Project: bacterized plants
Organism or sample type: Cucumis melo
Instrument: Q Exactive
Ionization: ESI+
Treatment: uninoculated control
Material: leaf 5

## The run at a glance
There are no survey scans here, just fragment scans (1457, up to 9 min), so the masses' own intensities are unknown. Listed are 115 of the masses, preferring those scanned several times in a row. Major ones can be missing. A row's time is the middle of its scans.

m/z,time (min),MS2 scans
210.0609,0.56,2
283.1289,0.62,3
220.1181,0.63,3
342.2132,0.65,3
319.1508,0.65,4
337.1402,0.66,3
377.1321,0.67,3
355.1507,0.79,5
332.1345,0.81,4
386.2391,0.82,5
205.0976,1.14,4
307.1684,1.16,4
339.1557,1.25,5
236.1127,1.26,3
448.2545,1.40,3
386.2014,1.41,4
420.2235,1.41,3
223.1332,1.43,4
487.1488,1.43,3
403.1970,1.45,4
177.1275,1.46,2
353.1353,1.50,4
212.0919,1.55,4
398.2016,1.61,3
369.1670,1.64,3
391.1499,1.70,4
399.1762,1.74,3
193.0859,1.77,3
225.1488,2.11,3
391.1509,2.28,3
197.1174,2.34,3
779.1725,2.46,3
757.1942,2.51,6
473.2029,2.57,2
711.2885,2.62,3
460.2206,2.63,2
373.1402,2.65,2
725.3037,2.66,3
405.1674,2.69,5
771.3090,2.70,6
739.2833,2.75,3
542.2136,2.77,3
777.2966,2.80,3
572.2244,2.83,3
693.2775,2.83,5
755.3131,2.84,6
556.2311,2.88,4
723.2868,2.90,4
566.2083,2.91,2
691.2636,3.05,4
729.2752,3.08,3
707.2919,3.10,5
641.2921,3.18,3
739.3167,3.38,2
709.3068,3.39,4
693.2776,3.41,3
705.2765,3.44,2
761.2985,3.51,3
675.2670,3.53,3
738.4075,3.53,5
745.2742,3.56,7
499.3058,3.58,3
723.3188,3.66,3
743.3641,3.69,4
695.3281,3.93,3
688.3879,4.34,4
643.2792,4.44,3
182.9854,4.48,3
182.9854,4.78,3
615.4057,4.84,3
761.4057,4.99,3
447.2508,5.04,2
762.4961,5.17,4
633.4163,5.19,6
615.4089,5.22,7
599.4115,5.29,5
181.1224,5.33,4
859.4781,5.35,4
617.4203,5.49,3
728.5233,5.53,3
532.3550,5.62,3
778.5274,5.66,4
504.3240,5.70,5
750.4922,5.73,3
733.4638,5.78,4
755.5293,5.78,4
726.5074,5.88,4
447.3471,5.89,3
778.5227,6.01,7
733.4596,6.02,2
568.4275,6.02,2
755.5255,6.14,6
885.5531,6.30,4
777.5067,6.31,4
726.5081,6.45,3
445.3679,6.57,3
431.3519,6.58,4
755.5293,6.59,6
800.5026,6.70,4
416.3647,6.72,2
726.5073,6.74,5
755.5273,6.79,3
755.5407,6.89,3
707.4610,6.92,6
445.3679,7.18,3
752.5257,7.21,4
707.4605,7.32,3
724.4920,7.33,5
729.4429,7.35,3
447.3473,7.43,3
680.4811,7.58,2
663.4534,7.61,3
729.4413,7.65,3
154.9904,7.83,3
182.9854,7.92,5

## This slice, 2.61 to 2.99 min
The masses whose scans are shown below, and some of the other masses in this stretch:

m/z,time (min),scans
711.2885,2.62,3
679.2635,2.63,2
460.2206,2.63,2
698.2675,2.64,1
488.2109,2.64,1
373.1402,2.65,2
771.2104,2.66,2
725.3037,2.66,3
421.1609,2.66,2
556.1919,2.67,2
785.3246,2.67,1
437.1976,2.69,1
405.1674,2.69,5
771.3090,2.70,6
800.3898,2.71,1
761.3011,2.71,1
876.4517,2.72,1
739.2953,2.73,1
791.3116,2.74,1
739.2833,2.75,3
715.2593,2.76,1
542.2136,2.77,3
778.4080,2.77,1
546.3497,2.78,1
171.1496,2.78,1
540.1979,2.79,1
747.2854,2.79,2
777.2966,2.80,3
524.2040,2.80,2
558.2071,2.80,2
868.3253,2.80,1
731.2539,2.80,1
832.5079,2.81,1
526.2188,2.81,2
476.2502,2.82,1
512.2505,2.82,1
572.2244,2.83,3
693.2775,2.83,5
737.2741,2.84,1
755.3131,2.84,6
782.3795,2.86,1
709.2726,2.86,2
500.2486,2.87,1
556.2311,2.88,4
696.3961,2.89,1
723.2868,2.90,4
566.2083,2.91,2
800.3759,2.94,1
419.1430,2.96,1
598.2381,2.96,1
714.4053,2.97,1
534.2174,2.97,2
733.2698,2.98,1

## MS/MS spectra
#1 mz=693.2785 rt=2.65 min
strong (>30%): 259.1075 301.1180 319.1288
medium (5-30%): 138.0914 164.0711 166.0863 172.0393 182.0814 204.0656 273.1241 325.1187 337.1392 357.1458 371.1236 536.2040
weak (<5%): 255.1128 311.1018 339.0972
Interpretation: Tentative composition C35H41N4O11+. (p = 0.71).
Annotated peaks: m/z 138.0914 C8H12NO+; m/z 164.0711 C9H10NO2+; m/z 166.0863 C9H12NO2+; m/z 172.0393 C10H6NO2+; m/z 182.0814 C9H12NO3+; m/z 204.0656 C11H10NO3+; m/z 255.1128 C15H15N2O2+; m/z 259.1075 C14H15N2O3+; m/z 273.1241 C15H17N2O3+; m/z 301.1180 C16H17N2O4+; m/z 311.1018 C17H15N2O4+; m/z 319.1288 C16H19N2O5+; m/z 325.1187 C18H17N2O4+; m/z 337.1392 C16H21N2O6+; m/z 339.0972 C18H15N2O5+; m/z 357.1458 C19H21N2O5+; m/z 371.1236 C19H19N2O6+; m/z 536.2040 C28H30N3O8+

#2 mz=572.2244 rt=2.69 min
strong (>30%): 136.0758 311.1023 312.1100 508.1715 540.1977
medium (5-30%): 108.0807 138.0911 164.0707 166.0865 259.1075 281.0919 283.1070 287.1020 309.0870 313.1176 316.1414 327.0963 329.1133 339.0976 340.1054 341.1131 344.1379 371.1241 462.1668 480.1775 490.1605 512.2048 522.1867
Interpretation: Precursor loses CH4O to 540.1977, C2H4O2 to 512.2048. Small ions: 138.0911 C8H12NO+, 136.0758 C8H10NO+, 108.0807 C7H10N+. Tentative formulas, best first: C28H34N3O10+, score 0.17. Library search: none.

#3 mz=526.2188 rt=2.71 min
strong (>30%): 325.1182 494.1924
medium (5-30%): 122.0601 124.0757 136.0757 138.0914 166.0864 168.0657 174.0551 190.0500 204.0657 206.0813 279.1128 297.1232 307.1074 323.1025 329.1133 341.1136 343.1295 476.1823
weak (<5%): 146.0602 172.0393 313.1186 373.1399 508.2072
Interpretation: C27H32N3O8+; most likely C27H31N3O8 as [M+H]+. No structure assigned. (p = 0.80).
Annotated peaks: m/z 122.0601 C7H8NO+; m/z 124.0757 C7H10NO+; m/z 136.0757 C8H10NO+; m/z 138.0914 C8H12NO+; m/z 146.0602 C9H8NO+; m/z 166.0864 C9H12NO2+; m/z 168.0657 C8H10NO3+; m/z 172.0393 C10H6NO2+; m/z 174.0551 C10H8NO2+; m/z 190.0500 C10H8NO3+; m/z 204.0657 C11H10NO3+; m/z 206.0813 C11H12NO3+; m/z 279.1128 C17H15N2O2+; m/z 297.1232 C17H17N2O3+; m/z 307.1074 C18H15N2O3+; m/z 313.1186 C17H17N2O4+; m/z 323.1025 C18H15N2O4+; m/z 325.1182 C18H17N2O4+; m/z 329.1133 C17H17N2O5+; m/z 341.1136 C18H17N2O5+; m/z 343.1295 C18H19N2O5+; m/z 373.1399 C19H21N2O6+; m/z 476.1823 C26H26N3O6+; m/z 494.1924 C26H28N3O7+ (loss of CH4O); m/z 508.2072 C27H30N3O7+ (loss of H2O)

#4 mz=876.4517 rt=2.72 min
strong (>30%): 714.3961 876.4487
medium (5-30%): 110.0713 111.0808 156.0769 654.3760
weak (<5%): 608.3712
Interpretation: Precursor loses C6H10O5 to 714.3961. Small ions: 156.0769 C6H10N3O2+, 111.0808 C7H11O+, 110.0713 C5H8N3+. No formula scored well. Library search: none.

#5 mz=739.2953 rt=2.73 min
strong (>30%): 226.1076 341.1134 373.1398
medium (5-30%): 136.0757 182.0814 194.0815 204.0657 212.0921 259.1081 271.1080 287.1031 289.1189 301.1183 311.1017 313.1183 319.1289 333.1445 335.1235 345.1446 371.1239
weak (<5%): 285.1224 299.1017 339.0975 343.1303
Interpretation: Small ions: 136.0757 C8H10NO+. Tentative formulas, best first: C34H47N2O16+, score 0.08. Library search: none.

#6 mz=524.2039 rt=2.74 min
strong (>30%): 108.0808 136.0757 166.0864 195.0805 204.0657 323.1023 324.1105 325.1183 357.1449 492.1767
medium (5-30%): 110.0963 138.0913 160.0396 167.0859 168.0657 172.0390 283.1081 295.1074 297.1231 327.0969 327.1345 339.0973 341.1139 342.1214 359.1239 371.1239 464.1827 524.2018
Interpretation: C27H30N3O8+; most likely C27H29N3O8 as [M+H]+. No structure assigned. This scan alone may not settle the call. (p = 0.77).
Annotated peaks: m/z 108.0808 C7H10N+; m/z 110.0963 C7H12N+; m/z 136.0757 C8H10NO+; m/z 138.0913 C8H12NO+; m/z 160.0396 C9H6NO2+; m/z 166.0864 C9H12NO2+; m/z 167.0859 C13H11+; m/z 168.0657 C8H10NO3+; m/z 172.0390 C10H6NO2+; m/z 195.0805 C14H11O+; m/z 204.0657 C11H10NO3+; m/z 283.1081 C16H15N2O3+; m/z 295.1074 C17H15N2O3+; m/z 297.1231 C17H17N2O3+; m/z 323.1023 C18H15N2O4+; m/z 324.1105 C18H16N2O4+•; m/z 325.1183 C18H17N2O4+; m/z 327.0969 C17H15N2O5+; m/z 327.1345 C18H19N2O4+; m/z 339.0973 C18H15N2O5+; m/z 341.1139 C18H17N2O5+; m/z 342.1214 C18H18N2O5+•; m/z 357.1449 C19H21N2O5+; m/z 359.1239 C18H19N2O6+; m/z 371.1239 C19H19N2O6+; m/z 464.1827 C25H26N3O6+ (loss of C2H4O2); m/z 492.1767 C26H26N3O7+ (loss of CH4O); m/z 524.2018 C27H30N3O8+ precursor

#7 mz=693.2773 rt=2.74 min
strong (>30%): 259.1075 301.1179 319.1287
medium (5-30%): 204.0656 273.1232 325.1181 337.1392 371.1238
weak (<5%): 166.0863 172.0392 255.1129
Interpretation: C35H41N4O11+; most likely C35H40N4O11 as [M+H]+. No structure assigned. (p = 0.71).
Annotated peaks: m/z 166.0863 C9H12NO2+; m/z 172.0392 C10H6NO2+; m/z 204.0656 C11H10NO3+; m/z 255.1129 C15H15N2O2+; m/z 259.1075 C14H15N2O3+; m/z 273.1232 C15H17N2O3+; m/z 301.1179 C16H17N2O4+; m/z 319.1287 C16H19N2O5+; m/z 325.1181 C18H17N2O4+; m/z 337.1392 C16H21N2O6+; m/z 371.1238 C19H19N2O6+

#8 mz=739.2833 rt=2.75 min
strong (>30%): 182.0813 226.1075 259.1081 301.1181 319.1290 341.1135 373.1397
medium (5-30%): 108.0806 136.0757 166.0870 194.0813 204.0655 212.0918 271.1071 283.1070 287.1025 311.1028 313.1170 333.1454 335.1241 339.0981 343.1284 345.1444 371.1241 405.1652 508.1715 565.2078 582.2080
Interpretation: Small ions: 166.0870 C9H12NO2+, 136.0757 C8H10NO+, 108.0806 C7H10N+. No formula scored well. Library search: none.

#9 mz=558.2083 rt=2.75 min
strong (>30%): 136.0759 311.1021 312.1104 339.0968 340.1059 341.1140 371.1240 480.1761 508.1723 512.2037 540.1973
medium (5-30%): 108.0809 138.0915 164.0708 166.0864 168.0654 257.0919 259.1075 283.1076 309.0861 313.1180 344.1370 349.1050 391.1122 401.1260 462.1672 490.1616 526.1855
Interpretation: Precursor loses H2O to 540.1973, CH2O2 to 512.2037. Tentative formulas, best first: C27H32N3O10+, score 0.71. Top candidate: [M+H]+ of C27H31N3O10. Under C27H32N3O10+: assigned ions: 540.1973 C27H30N3O9+, 512.2037 C26H30N3O8+, 508.1723 C26H26N3O8+, 490.1616 C26H24N3O7+, 480.1761 C25H26N3O7+, 462.1672 C25H24N3O6+, 371.1240 C19H19N2O6+, 341.1140 C18H17N2O5+, 339.0968 C18H15N2O5+, 313.1180 C17H17N2O4+, 311.1021 C17H15N2O4+, 309.0861 C17H13N2O4+, 283.1076 C16H15N2O3+, 259.1075 C14H15N2O3+, 257.0919 C14H13N2O3+, 168.0654 C8H10NO3+, 166.0864 C9H12NO2+, 164.0708 C9H10NO2+, 138.0915 C8H12NO+, 136.0759 C8H10NO+, 108.0809 C7H10N+. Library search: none.

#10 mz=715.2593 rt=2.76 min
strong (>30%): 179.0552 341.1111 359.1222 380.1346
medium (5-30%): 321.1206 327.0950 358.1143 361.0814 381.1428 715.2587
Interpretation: Elutes with scan 7, and together they fit one molecule, C35H40N4O11, as [M+H]+ there and [M+Na]+ here. The ion is then C35H40N4NaO11+.
Annotated peaks: m/z 179.0552 C6H11O6+; m/z 341.1111 C16H18N2NaO5+; m/z 358.1143 C15H20NO9+; m/z 359.1222 C16H20N2NaO6+; m/z 361.0814 C20H13N2O5+; m/z 380.1346 C18H22NO8+; m/z 381.1428 C19H22N2NaO5+; m/z 715.2587 C35H40N4NaO11+ precursor

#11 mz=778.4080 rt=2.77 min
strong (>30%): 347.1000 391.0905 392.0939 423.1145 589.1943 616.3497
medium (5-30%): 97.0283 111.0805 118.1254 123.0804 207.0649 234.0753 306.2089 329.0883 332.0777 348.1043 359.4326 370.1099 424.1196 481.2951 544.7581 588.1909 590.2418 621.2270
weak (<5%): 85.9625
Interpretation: Small ions: 123.0804 C8H11O+, 111.0805 C7H11O+, 97.0283 C5H5O2+. No formula scored well. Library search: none.

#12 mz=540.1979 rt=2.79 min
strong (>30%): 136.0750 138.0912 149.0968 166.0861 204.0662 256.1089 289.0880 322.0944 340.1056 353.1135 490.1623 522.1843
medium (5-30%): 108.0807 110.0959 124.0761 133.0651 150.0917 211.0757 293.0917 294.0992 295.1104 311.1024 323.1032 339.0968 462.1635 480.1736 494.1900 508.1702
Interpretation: Precursor loses CH4O to 508.1702. Small ions: 150.0917 C9H12NO+, 149.0968 C10H13O+, 138.0912 C8H12NO+, 124.0761 C7H10NO+, 110.0959 C7H12N+, 108.0807 C7H10N+. No formula scored well. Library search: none.

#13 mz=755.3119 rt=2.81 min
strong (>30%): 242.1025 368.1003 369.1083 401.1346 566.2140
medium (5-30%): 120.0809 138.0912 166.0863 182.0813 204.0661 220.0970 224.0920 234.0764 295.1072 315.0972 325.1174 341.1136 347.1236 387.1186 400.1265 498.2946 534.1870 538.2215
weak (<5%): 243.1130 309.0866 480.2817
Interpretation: Small ions: 138.0912 C8H12NO+, 120.0809 C8H10N+. No formula scored well. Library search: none.

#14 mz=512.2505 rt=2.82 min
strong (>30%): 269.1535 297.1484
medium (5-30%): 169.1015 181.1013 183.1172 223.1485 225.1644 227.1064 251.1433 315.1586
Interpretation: Small ions: 169.1015 C13H13+. No formula scored well. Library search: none.

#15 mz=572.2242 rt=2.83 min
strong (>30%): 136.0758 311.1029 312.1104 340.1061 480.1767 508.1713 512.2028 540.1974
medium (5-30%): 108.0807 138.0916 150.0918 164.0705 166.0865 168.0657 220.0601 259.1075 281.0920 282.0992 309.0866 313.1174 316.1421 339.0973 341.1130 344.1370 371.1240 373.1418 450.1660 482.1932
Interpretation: Precursor loses CH4O to 540.1974, C2H4O2 to 512.2028. Small ions: 168.0657 C8H10NO3+, 150.0918 C9H12NO+, 138.0916 C8H12NO+, 136.0758 C8H10NO+, 108.0807 C7H10N+. Tentative formulas, best first: C28H34N3O10+, score 0.17. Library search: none.

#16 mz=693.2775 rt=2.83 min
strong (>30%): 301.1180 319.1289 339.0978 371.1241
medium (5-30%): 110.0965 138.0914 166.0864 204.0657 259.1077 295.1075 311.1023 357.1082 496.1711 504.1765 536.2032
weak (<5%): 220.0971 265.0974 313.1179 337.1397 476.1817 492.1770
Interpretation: C35H41N4O11+; most likely C35H40N4O11 as [M+H]+. No structure assigned. (p = 0.77).
Annotated peaks: m/z 110.0965 C7H12N+; m/z 138.0914 C8H12NO+; m/z 166.0864 C9H12NO2+; m/z 204.0657 C11H10NO3+; m/z 220.0971 C12H14NO3+; m/z 259.1077 C14H15N2O3+; m/z 265.0974 C16H13N2O2+; m/z 295.1075 C17H15N2O3+; m/z 301.1180 C16H17N2O4+; m/z 311.1023 C17H15N2O4+; m/z 313.1179 C17H17N2O4+; m/z 319.1289 C16H19N2O5+; m/z 337.1397 C16H21N2O6+; m/z 339.0978 C18H15N2O5+; m/z 357.1082 C18H17N2O6+; m/z 371.1241 C19H19N2O6+; m/z 476.1817 C26H26N3O6+; m/z 492.1770 C26H26N3O7+; m/z 496.1711 C25H26N3O8+; m/z 504.1765 C27H26N3O7+; m/z 536.2032 C28H30N3O8+

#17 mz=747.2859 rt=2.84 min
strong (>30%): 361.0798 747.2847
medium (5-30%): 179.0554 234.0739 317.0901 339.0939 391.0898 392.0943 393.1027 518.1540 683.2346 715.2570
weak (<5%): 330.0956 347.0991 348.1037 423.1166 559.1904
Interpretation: Tentative composition C36H44N4NaO12+. Another ion of the same compound would help confirm this. (p = 0.68).
Annotated peaks: m/z 179.0554 C6H11O6+; m/z 234.0739 C10H13NNaO4+; m/z 317.0901 C17H14N2NaO3+; m/z 330.0956 C15H17NNaO6+; m/z 348.1037 C12H18N3O9+; m/z 361.0798 C18H14N2NaO5+; m/z 715.2570 C35H40N4NaO11+ (loss of CH4O); m/z 747.2847 C36H44N4NaO12+ precursor

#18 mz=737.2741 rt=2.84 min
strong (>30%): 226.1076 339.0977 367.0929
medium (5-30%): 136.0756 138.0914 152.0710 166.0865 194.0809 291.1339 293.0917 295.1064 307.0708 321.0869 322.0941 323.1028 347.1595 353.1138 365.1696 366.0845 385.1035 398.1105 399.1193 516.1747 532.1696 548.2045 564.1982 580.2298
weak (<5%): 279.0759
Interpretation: Small ions: 152.0710 C8H10NO2+, 138.0914 C8H12NO+, 136.0756 C8H10NO+. No formula scored well. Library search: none.

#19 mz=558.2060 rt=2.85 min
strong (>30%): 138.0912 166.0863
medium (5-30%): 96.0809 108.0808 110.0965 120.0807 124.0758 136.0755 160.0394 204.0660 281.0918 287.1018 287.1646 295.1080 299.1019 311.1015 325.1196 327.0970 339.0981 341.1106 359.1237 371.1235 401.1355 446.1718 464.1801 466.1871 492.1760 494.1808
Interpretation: Tentative composition C27H32N3O10+. (p = 0.63).
Annotated peaks: m/z 96.0809 C6H10N+; m/z 108.0808 C7H10N+; m/z 110.0965 C7H12N+; m/z 120.0807 C8H10N+; m/z 124.0758 C7H10NO+; m/z 136.0755 C8H10NO+; m/z 138.0912 C8H12NO+; m/z 160.0394 C9H6NO2+; m/z 166.0863 C9H12NO2+; m/z 204.0660 C11H10NO3+; m/z 281.0918 C16H13N2O3+; m/z 287.1018 C15H15N2O4+; m/z 287.1646 C18H23O3+; m/z 295.1080 C17H15N2O3+; m/z 299.1019 C16H15N2O4+; m/z 311.1015 C17H15N2O4+; m/z 325.1196 C18H17N2O4+; m/z 327.0970 C17H15N2O5+; m/z 339.0981 C18H15N2O5+; m/z 359.1237 C18H19N2O6+; m/z 371.1235 C19H19N2O6+; m/z 401.1355 C20H21N2O7+; m/z 446.1718 C25H24N3O5+; m/z 464.1801 C25H26N3O6+ (loss of C2H6O4); m/z 466.1871 C26H28NO7+ (loss of CH4N2O3); m/z 492.1760 C26H26N3O7+

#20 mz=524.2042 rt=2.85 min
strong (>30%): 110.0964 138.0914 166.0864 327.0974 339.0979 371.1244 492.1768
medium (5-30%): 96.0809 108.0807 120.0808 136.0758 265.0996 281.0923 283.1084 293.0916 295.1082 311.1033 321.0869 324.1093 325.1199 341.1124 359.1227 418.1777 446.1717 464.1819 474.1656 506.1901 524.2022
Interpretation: C27H30N3O8+; most likely C27H29N3O8 as [M+H]+. No structure assigned. (p = 0.83).
Annotated peaks: m/z 96.0809 C6H10N+; m/z 108.0807 C7H10N+; m/z 110.0964 C7H12N+; m/z 120.0808 C8H10N+; m/z 136.0758 C8H10NO+; m/z 138.0914 C8H12NO+; m/z 166.0864 C9H12NO2+; m/z 281.0923 C16H13N2O3+; m/z 283.1084 C16H15N2O3+; m/z 293.0916 C17H13N2O3+; m/z 295.1082 C17H15N2O3+; m/z 311.1033 C17H15N2O4+; m/z 321.0869 C18H13N2O4+; m/z 327.0974 C17H15N2O5+; m/z 339.0979 C18H15N2O5+; m/z 341.1124 C18H17N2O5+; m/z 359.1227 C18H19N2O6+; m/z 371.1244 C19H19N2O6+; m/z 446.1717 C25H24N3O5+ (loss of C2H6O3); m/z 464.1819 C25H26N3O6+ (loss of C2H4O2); m/z 474.1656 C26H24N3O6+; m/z 492.1768 C26H26N3O7+ (loss of CH4O); m/z 524.2022 C27H30N3O8+ precursor

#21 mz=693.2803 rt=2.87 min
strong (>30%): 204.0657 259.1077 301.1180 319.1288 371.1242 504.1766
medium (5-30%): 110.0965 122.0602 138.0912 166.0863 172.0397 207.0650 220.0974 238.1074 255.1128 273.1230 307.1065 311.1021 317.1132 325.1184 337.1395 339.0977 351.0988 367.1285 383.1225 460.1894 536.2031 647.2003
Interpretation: C35H41N4O11+; most likely C35H40N4O11 as [M+H]+. No structure assigned. (p = 0.77).
Annotated peaks: m/z 110.0965 C7H12N+; m/z 122.0602 C7H8NO+; m/z 138.0912 C8H12NO+; m/z 166.0863 C9H12NO2+; m/z 172.0397 C10H6NO2+; m/z 204.0657 C11H10NO3+; m/z 207.0650 C11H11O4+; m/z 220.0974 C12H14NO3+; m/z 238.1074 C12H16NO4+; m/z 255.1128 C15H15N2O2+; m/z 259.1077 C14H15N2O3+; m/z 273.1230 C15H17N2O3+; m/z 301.1180 C16H17N2O4+; m/z 307.1065 C15H17NO6+•; m/z 311.1021 C17H15N2O4+; m/z 317.1132 C16H17N2O5+; m/z 319.1288 C16H19N2O5+; m/z 325.1184 C18H17N2O4+; m/z 337.1395 C16H21N2O6+; m/z 339.0977 C18H15N2O5+; m/z 351.0988 C19H15N2O5+; m/z 367.1285 C20H19N2O5+; m/z 371.1242 C19H19N2O6+; m/z 383.1225 C20H19N2O6+; m/z 504.1766 C27H26N3O7+; m/z 536.2031 C28H30N3O8+

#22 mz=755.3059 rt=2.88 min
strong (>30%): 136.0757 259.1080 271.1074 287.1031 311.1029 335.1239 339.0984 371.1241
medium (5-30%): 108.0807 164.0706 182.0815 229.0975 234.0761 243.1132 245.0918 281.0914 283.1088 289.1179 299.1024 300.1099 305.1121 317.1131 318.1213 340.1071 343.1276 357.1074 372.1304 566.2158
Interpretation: Small ions: 136.0757 C8H10NO+, 108.0807 C7H10N+. No formula scored well. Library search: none.

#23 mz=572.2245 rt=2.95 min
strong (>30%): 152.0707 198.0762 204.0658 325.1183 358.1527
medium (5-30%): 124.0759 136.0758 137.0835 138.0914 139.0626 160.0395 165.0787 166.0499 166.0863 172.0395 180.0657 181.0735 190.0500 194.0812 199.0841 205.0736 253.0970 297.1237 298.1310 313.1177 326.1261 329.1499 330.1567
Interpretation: Small ions: 152.0707 C8H10NO2+, 138.0914 C8H12NO+, 136.0758 C8H10NO+, 124.0759 C7H10NO+. Tentative formulas, best first: C28H34N3O10+, score 0.16. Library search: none.

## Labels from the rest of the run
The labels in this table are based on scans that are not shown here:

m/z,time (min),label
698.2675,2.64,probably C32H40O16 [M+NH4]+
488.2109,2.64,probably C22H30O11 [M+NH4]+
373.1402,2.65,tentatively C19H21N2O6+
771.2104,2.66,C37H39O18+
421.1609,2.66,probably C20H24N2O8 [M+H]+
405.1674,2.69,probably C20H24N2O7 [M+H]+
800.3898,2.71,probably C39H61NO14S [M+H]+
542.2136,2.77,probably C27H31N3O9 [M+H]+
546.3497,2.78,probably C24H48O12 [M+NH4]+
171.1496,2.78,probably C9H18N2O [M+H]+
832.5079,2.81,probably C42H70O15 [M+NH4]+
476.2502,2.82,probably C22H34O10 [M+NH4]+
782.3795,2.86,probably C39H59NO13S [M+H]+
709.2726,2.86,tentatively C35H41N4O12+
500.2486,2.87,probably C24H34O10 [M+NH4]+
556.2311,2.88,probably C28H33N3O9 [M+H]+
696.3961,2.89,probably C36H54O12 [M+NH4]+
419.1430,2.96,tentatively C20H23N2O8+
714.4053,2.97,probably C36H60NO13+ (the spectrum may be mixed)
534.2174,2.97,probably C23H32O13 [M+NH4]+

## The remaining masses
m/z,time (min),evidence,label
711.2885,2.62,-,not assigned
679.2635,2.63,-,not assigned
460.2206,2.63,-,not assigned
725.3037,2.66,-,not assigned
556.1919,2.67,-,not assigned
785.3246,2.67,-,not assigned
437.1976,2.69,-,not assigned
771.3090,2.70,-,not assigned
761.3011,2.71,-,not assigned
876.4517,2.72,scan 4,not assigned
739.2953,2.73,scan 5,not assigned
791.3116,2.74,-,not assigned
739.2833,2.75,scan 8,not assigned
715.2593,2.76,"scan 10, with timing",probably [M+Na]+ of the molecule that gives 693.2775 (C35H40N4O11)
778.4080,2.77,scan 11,not assigned
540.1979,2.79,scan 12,not assigned
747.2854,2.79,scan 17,tentatively C36H44N4NaO12+
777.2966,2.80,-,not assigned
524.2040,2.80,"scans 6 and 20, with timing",probably [M+H-H2O]+ of the molecule that gives 542.2136 (C27H31N3O9)
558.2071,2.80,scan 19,tentatively C27H32N3O10+
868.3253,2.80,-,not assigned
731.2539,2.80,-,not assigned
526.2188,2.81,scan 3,probably C27H31N3O8 [M+H]+
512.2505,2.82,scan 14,not assigned
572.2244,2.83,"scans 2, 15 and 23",not assigned
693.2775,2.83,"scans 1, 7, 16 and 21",probably C35H40N4O11 [M+H]+
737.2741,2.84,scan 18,not assigned
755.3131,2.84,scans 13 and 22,not assigned
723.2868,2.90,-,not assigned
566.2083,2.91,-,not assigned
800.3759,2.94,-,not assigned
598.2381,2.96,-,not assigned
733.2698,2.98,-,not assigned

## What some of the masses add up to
- At 2.77 min, 2 masses probably come from one molecule, C27H31N3O9: 542.2136 [M+H]+ and 524.2040 [M+H-H2O]+.
- At 2.83 min, 2 masses probably come from one molecule, C35H40N4O11: 693.2775 [M+H]+ and 715.2593 [M+Na]+.